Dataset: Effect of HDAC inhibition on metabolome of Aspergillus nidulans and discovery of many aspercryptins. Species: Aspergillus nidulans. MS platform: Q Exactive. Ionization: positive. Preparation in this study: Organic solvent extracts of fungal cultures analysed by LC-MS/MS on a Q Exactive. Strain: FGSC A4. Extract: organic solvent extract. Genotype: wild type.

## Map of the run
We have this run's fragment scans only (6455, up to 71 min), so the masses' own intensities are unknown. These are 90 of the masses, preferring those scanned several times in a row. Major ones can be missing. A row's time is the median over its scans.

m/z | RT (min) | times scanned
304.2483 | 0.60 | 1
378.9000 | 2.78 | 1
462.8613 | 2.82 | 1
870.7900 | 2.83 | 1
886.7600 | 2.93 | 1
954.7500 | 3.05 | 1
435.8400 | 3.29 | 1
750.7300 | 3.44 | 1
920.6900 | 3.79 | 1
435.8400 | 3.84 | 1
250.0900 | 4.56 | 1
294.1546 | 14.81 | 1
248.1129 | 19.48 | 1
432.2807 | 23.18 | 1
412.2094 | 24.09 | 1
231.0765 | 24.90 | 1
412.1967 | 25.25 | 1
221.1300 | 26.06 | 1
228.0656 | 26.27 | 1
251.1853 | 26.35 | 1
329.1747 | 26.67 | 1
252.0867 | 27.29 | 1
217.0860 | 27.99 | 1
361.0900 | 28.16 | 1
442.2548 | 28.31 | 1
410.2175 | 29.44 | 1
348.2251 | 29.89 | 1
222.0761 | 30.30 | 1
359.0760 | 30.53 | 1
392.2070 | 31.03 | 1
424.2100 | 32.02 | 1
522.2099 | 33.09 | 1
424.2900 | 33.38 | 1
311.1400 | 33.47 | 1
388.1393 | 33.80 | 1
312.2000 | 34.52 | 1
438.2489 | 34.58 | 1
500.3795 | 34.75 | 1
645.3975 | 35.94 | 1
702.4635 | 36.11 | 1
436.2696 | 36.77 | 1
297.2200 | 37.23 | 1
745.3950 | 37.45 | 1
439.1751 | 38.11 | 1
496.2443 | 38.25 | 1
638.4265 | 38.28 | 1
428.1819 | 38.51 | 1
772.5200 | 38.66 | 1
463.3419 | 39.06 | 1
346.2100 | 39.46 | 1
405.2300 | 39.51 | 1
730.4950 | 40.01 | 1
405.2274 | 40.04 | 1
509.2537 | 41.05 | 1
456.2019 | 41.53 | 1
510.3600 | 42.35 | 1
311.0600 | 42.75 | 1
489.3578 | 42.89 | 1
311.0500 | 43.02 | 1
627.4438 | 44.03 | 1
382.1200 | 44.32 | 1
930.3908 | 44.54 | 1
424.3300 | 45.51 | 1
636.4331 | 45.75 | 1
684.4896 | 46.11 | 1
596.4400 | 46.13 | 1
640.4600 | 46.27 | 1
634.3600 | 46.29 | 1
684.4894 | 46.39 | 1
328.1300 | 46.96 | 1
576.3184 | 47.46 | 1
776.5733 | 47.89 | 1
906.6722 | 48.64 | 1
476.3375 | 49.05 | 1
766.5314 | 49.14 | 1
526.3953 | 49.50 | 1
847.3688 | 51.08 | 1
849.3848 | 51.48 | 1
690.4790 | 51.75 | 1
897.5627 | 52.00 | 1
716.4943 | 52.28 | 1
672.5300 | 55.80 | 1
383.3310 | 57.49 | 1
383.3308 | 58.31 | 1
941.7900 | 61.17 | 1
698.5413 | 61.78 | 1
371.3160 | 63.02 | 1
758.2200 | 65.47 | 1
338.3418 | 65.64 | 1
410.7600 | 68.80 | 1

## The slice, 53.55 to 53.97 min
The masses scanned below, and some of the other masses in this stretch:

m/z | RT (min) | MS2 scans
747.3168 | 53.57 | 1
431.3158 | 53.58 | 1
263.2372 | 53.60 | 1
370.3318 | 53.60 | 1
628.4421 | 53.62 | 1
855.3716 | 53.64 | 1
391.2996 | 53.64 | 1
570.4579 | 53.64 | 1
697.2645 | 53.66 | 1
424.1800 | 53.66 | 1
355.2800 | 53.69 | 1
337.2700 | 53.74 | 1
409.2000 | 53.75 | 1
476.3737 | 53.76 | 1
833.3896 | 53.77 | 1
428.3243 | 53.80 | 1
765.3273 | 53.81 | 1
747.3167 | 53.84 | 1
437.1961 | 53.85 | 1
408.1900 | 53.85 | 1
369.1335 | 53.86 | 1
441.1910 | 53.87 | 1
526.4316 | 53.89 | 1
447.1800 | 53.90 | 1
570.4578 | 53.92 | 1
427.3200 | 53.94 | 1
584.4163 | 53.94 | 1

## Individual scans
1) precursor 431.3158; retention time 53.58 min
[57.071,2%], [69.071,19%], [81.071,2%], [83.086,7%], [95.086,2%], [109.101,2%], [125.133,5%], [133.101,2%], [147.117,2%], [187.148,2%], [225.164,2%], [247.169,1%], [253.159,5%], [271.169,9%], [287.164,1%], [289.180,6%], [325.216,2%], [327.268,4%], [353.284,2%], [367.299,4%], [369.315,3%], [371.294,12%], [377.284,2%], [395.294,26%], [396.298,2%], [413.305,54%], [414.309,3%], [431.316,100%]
Composition C27H43O4+; not identified further. Confidence 1.00.
Peaks: 69.071: C5H9+; 83.086: C6H11+; 125.133: C9H17+; 271.169: C18H23O2+; 289.180: C18H25O3+; 327.268: C23H35O+; 353.284: C25H37O+ (C2H6O3 lost); 367.299: C26H39O+ (CH2O2 + H2O lost); 369.315: C26H41O+ (CH2O3 lost); 371.294: C25H39O2+ (C2H4O2 lost); 395.294: C27H39O2+ (2 H2O lost); 413.305: C27H41O3+ (H2O lost); 431.316: precursor

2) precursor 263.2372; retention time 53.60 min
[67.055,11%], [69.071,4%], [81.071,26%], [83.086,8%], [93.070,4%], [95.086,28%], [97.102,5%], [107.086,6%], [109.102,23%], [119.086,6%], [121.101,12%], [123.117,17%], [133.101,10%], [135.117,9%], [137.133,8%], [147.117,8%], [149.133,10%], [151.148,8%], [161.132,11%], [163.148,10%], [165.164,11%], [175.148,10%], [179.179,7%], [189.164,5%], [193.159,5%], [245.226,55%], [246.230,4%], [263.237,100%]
Composition C18H31O+; not identified further. Confidence 1.00. Likely class: Fatty Acyls.
Peaks: 67.055: C5H7+; 69.071: C5H9+; 81.071: C6H9+; 83.086: C6H11+; 93.070: C7H9+; 95.086: C7H11+; 97.102: C7H13+; 107.086: C8H11+; 109.102: C8H13+; 119.086: C9H11+; 121.101: C9H13+; 123.117: C9H15+; 133.101: C10H13+; 135.117: C10H15+; 137.133: C10H17+; 147.117: C11H15+; 149.133: C11H17+; 151.148: C11H19+; 161.132: C12H17+; 163.148: C12H19+; 165.164: C12H21+ (C6H10O lost); 175.148: C13H19+ (C5H12O lost); 179.179: C13H23+ (C5H8O lost); 189.164: C14H21+ (C4H10O lost); 193.159: C13H21O+ (C5H10 lost); 245.226: C18H29+ (H2O lost); 263.237: precursor

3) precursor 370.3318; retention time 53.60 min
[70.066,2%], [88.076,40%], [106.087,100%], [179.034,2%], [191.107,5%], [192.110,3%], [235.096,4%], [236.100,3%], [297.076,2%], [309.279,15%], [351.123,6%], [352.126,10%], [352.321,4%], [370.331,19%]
Likely the lipid FA 18:1 amide of diethanolamine (C22H43NO3, [M+H]+). Confidence 0.89.
Peaks: 88.076: C4H10NO+; 106.087: C4H12NO2+; 309.279: C20H37O2+ (C2H7NO lost); 370.331: precursor

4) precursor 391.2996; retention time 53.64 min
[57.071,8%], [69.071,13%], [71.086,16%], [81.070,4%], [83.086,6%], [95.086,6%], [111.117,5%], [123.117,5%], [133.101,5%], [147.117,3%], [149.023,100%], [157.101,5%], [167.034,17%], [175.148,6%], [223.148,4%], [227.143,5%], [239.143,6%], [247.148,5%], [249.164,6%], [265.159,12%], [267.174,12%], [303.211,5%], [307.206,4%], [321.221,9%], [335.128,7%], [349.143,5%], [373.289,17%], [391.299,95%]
Best ion formula, uncertain: C28H39O+. This ion alone may not settle the call.

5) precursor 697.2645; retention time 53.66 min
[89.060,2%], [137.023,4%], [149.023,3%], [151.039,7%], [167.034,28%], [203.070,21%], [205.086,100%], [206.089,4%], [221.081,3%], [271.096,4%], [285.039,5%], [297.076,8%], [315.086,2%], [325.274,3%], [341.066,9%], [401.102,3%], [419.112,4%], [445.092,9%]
Formula candidates: C40H41O11+ 0.56. If right, neutral C40H40O11, [M+H]+. Under C40H41O11+: fragments: 445.092 C25H17O8+, 341.066 C18H13O7+, 297.076 C17H13O5+, 285.039 C15H9O6+, 271.096 C16H15O4+, 205.086 C12H13O3+, 203.070 C12H11O3+, 167.034 C8H7O4+, 151.039 C8H7O3+, 137.023 C7H5O3+.

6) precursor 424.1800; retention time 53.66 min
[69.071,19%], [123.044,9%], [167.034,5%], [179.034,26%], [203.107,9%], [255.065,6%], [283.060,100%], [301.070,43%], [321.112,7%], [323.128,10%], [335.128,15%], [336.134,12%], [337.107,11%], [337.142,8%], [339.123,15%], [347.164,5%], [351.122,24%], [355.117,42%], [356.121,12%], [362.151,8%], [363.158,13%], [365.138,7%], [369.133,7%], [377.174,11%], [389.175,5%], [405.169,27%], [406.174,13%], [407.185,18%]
Reads as metal adduct ion. Confidence 0.50.

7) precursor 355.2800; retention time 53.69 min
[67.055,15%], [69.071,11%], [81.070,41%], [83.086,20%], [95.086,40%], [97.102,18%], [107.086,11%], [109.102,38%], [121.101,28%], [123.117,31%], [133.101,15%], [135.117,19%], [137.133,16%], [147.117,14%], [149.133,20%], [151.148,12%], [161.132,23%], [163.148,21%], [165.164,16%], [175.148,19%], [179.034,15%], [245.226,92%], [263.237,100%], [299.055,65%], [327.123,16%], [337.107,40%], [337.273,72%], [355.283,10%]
Fragments with one fitting formula: 151.148 C11H19+, 149.133 C11H17+, 147.117 C11H15+, 137.133 C10H17+, 135.117 C10H15+, 133.101 C10H13+, 123.117 C9H15+, 121.101 C9H13+, 109.102 C8H13+, 107.086 C8H11+, 97.102 C7H13+, 95.086 C7H11+, 83.086 C6H11+, 81.070 C6H9+, 69.071 C5H9+, 67.055 C5H7+.

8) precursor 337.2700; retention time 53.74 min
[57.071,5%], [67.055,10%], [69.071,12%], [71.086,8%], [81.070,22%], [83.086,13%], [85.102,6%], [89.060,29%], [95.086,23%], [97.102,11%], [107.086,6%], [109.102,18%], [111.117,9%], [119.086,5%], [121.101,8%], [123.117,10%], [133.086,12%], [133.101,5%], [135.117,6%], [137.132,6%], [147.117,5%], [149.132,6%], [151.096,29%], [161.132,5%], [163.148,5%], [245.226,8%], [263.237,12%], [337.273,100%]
Formula candidates: C16H37N2O5+ 0.19. Fragments with one fitting formula: 137.132 C10H17+, 135.117 C10H15+, 133.101 C10H13+, 123.117 C9H15+, 121.101 C9H13+, 119.086 C9H11+, 111.117 C8H15+, 109.102 C8H13+, 107.086 C8H11+, 97.102 C7H13+, 95.086 C7H11+, 89.060 C4H9O2+, 85.102 C6H13+, 83.086 C6H11+, 81.070 C6H9+, 71.086 C5H11+, 69.071 C5H9+, 67.055 C5H7+, 57.071 C4H9+. Commonly read as 89.060 (polyethylene glycol unit), though other structures fit.

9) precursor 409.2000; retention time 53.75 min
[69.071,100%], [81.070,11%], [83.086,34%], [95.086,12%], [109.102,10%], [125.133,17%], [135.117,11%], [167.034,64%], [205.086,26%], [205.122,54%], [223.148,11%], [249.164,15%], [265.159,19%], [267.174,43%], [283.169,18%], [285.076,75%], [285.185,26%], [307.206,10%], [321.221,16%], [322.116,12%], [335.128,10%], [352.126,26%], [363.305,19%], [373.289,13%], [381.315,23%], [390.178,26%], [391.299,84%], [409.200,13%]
Fragments with one fitting formula: 135.117 C10H15+, 125.133 C9H17+, 109.102 C8H13+, 95.086 C7H11+, 83.086 C6H11+, 81.070 C6H9+, 69.071 C5H9+.

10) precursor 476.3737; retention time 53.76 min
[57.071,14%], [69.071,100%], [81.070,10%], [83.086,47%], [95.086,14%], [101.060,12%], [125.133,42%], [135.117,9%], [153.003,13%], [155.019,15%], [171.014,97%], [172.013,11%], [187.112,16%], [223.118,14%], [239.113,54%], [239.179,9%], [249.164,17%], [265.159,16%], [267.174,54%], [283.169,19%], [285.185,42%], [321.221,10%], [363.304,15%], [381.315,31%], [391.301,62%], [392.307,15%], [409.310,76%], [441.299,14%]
Best ion formula, uncertain: C29H50NO4+. Confidence 0.88. Likely class: Steroids and steroid derivatives.
Peaks: 57.071: C4H9+; 69.071: C5H9+; 81.070: C6H9+; 83.086: C6H11+; 95.086: C7H11+; 101.060: C5H9O2+; 125.133: C9H17+; 135.117: C10H15+; 187.112: C13H15O+; 239.179: C18H23+; 249.164: C19H21+; 363.304: C27H39+; 381.315: C27H41O+; 391.301: C28H39O+; 409.310: C28H41O2+

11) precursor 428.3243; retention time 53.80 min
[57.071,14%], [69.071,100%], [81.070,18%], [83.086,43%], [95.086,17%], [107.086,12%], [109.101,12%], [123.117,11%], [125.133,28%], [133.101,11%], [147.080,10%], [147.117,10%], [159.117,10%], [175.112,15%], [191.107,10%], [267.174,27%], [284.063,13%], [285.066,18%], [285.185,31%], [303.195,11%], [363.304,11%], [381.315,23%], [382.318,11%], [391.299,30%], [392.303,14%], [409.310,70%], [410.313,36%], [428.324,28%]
Best ion formula, uncertain: C28H43O3+. What was isolated is the M+1 isotope of that ion. Confidence 0.81.

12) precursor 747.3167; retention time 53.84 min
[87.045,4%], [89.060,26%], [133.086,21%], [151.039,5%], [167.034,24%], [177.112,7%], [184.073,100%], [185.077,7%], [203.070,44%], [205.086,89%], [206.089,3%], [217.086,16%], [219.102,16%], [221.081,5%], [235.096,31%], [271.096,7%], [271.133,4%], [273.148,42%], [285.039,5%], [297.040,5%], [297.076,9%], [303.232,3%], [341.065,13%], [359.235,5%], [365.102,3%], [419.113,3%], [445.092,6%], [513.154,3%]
Formula candidates: C45H47O10+ 0.45. Fragments with one fitting formula: 89.060 C4H9O2+. Commonly read as 89.060 (polyethylene glycol unit), though other structures fit.

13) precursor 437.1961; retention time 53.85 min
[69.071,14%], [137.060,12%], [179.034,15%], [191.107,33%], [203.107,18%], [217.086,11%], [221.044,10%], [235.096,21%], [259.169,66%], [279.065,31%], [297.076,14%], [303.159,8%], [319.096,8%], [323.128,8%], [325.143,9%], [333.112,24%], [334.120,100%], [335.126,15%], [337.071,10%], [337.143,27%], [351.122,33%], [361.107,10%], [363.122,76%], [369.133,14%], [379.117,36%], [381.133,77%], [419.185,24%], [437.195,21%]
Composition C26H29O6+; not identified further. Confidence 0.91.
Peaks: 69.071: C5H9+; 137.060: C8H9O2+; 179.034: C9H7O4+; 191.107: C12H15O2+; 203.107: C13H15O2+; 217.086: C13H13O3+; 221.044: C11H9O5+; 235.096: C13H15O4+; 259.169: C17H23O2+; 279.065: C17H11O4+; 297.076: C17H13O5+; 303.159: C18H23O4+; 319.096: C20H15O4+; 323.128: C20H19O4+; 325.143: C20H21O4+; 333.112: C21H17O4+; 334.120: C21H18O4+•; 337.071: C19H13O6+; 337.143: C21H21O4+; 351.122: C21H19O5+ (C5H10O lost); 363.122: C22H19O5+ (C4H10O lost); 369.133: C21H21O6+ (C5H8 lost); 379.117: C22H19O6+ (C4H10 lost); 381.133: C22H21O6+ (C4H8 lost); 419.185: C26H27O5+ (H2O lost); 437.195: precursor

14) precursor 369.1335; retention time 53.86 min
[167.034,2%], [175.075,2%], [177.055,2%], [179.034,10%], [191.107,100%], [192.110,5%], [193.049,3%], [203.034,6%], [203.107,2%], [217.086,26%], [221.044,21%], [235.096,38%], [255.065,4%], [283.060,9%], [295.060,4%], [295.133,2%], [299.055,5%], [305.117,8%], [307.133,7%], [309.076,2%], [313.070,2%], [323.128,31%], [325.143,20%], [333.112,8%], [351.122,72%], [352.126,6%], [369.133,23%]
Composition C21H21O6+; not identified further. Confidence 1.00.
Peaks: 179.034: C9H7O4+; 191.107: C12H15O2+; 203.034: C11H7O4+; 217.086: C13H13O3+; 221.044: C11H9O5+; 235.096: C13H15O4+; 283.060: C16H11O5+ (C5H10O lost); 299.055: C16H11O6+ (C5H10 lost); 305.117: C20H17O3+ (CH2O2 + H2O lost); 307.133: C20H19O3+ (CH2O3 lost); 323.128: C20H19O4+ (CH2O2 lost); 325.143: C20H21O4+ (CO2 lost); 333.112: C21H17O4+ (2 H2O lost); 351.122: C21H19O5+ (H2O lost); 369.133: precursor

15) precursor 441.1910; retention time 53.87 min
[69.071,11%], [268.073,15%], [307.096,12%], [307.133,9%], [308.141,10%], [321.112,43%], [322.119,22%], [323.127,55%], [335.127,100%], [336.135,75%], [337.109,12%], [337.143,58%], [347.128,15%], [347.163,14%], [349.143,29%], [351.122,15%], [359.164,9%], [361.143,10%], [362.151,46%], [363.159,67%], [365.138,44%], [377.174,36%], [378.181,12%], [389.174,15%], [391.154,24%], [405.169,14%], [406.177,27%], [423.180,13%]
Likely formula C25H28O7 ([M+H]+, ion C25H29O7+). Confidence 0.79.
Peaks: 69.071: C5H9+; 268.073: C16H12O4+•; 307.096: C19H15O4+; 307.133: C20H19O3+; 321.112: C20H17O4+; 322.119: C20H18O4+•; 323.127: C20H19O4+; 335.127: C21H19O4+; 336.135: C21H20O4+•; 337.109: C20H17O5+; 337.143: C21H21O4+; 347.128: C22H19O4+; 347.163: C23H23O3+ (C2H6O4 lost); 349.143: C22H21O4+ (C3H8O3 lost); 351.122: C21H19O5+ (C4H10O2 lost); 359.164: C24H23O3+; 361.143: C23H21O4+; 362.151: C23H22O4+•; 363.159: C23H23O4+ (C2H6O3 lost); 365.138: C22H21O5+ (C3H8O2 lost); 377.174: C24H25O4+ (CH2O2 + H2O lost); 391.154: C24H23O5+; 405.169: C25H25O5+ (2 H2O lost); 406.177: C25H26O5+•; 423.180: C25H27O6+ (H2O lost)

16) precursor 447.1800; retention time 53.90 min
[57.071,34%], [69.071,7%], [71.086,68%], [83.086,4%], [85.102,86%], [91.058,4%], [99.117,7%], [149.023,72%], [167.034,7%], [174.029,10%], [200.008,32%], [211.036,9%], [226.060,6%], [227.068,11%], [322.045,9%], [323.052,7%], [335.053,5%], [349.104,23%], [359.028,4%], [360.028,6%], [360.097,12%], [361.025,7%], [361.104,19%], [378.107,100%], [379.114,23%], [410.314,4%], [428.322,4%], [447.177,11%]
Best ion formula, uncertain: C25H28NaO6+. This ion alone may not settle the call. Confidence 0.59.
Peaks: 57.071: C4H9+; 69.071: C5H9+; 71.086: C5H11+; 83.086: C6H11+; 85.102: C6H13+; 99.117: C7H15+; 149.023: C8H5O3+; 167.034: C8H7O4+; 174.029: C8H7NaO3+•; 200.008: C9H5NaO4+•; 211.036: C11H8NaO3+; 227.068: C12H12NaO3+; 323.052: C16H12NaO6+; 335.053: C17H12NaO6+; 349.104: C19H18NaO5+ (C6H10O lost); 360.097: C20H17NaO5+•; 361.104: C20H18NaO5+ (C5H10O lost); 378.107: C20H19NaO6+•; 447.177: precursor

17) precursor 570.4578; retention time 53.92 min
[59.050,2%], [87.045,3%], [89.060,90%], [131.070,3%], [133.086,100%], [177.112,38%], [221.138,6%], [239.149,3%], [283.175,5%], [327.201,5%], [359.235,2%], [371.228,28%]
Likely formula C29H60O9 ([M+NH4]+, ion C29H64NO9+). Confidence 0.96. Likely class: Organooxygen compounds.
Peaks: 89.060: C4H9O2+; 133.086: C6H13O3+; 177.112: C8H17O4+; 221.138: C10H21O5+; 283.175: C12H27O7+; 327.201: C14H31O8+; 371.228: C16H35O9+
Chance of each structure for C29H60O9 [M+NH4]+: CCCCCCCCCCCC(C)OCCOCCOCCOCCOCCOCCOCCOCCO: 0.26; CCCCCCCCCCCCCOCCOCCOCCOCCOCCOCCOCCOCCO: 0.14; CCCCCCCCCCC(CC)OCCOCCOCCOCCOCCOCCOCCOCCO (in silico): 0.04; CCCCCCC(CCCCCC)OCCOCCOCCOCCOCCOCCOCCOCCO (in silico): 0.03; other: 0.53

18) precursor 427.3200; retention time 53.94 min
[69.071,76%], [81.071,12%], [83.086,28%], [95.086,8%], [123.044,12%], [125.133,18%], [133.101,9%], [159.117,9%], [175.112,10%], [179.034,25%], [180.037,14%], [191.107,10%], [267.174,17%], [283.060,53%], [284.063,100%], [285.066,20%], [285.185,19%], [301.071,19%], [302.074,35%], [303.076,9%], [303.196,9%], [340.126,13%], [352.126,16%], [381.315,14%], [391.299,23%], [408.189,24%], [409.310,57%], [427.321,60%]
Best ion formula, uncertain: C28H43O3+. This scan alone may not settle the call.

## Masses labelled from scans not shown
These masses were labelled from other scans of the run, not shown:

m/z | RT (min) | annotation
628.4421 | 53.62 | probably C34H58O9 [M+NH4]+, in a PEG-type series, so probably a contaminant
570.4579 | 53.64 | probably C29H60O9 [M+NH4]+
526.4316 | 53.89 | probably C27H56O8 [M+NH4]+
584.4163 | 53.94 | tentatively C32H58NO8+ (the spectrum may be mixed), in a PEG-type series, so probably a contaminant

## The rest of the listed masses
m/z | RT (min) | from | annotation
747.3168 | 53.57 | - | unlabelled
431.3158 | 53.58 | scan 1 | C27H43O4+
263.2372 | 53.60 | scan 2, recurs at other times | C18H31O+ (perhaps background, or a peak's tail)
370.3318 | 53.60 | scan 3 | likely FA 18:1 amide of diethanolamine, C22H43NO3 [M+H]+, usually a lab contaminant
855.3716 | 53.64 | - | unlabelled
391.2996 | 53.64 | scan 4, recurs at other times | tentatively C28H39O+ (perhaps background, or a peak's tail)
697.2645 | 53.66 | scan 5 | unlabelled
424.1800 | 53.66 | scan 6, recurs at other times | probably a metal adduct ion (perhaps background, or a peak's tail)
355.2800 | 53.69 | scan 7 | unlabelled
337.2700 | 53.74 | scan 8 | unlabelled
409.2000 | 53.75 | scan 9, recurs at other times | unlabelled (perhaps background, or a peak's tail)
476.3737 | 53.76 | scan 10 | tentatively C29H50NO4+
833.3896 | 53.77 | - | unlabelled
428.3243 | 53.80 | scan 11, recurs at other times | perhaps an isotope peak of C28H43O3+ (perhaps background, or a peak's tail)
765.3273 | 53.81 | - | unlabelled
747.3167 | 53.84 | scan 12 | unlabelled
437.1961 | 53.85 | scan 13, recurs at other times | C26H29O6+ (perhaps background, or a peak's tail)
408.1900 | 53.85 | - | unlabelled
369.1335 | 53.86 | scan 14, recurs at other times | C21H21O6+ (perhaps background, or a peak's tail)
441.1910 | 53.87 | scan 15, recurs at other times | probably C25H28O7 [M+H]+ (perhaps background, or a peak's tail)
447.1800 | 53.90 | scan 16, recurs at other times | tentatively C25H28NaO6+ (perhaps background, or a peak's tail)
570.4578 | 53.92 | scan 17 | probably C29H60O9 [M+NH4]+
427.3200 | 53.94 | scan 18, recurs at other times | tentatively C28H43O3+ (perhaps background, or a peak's tail)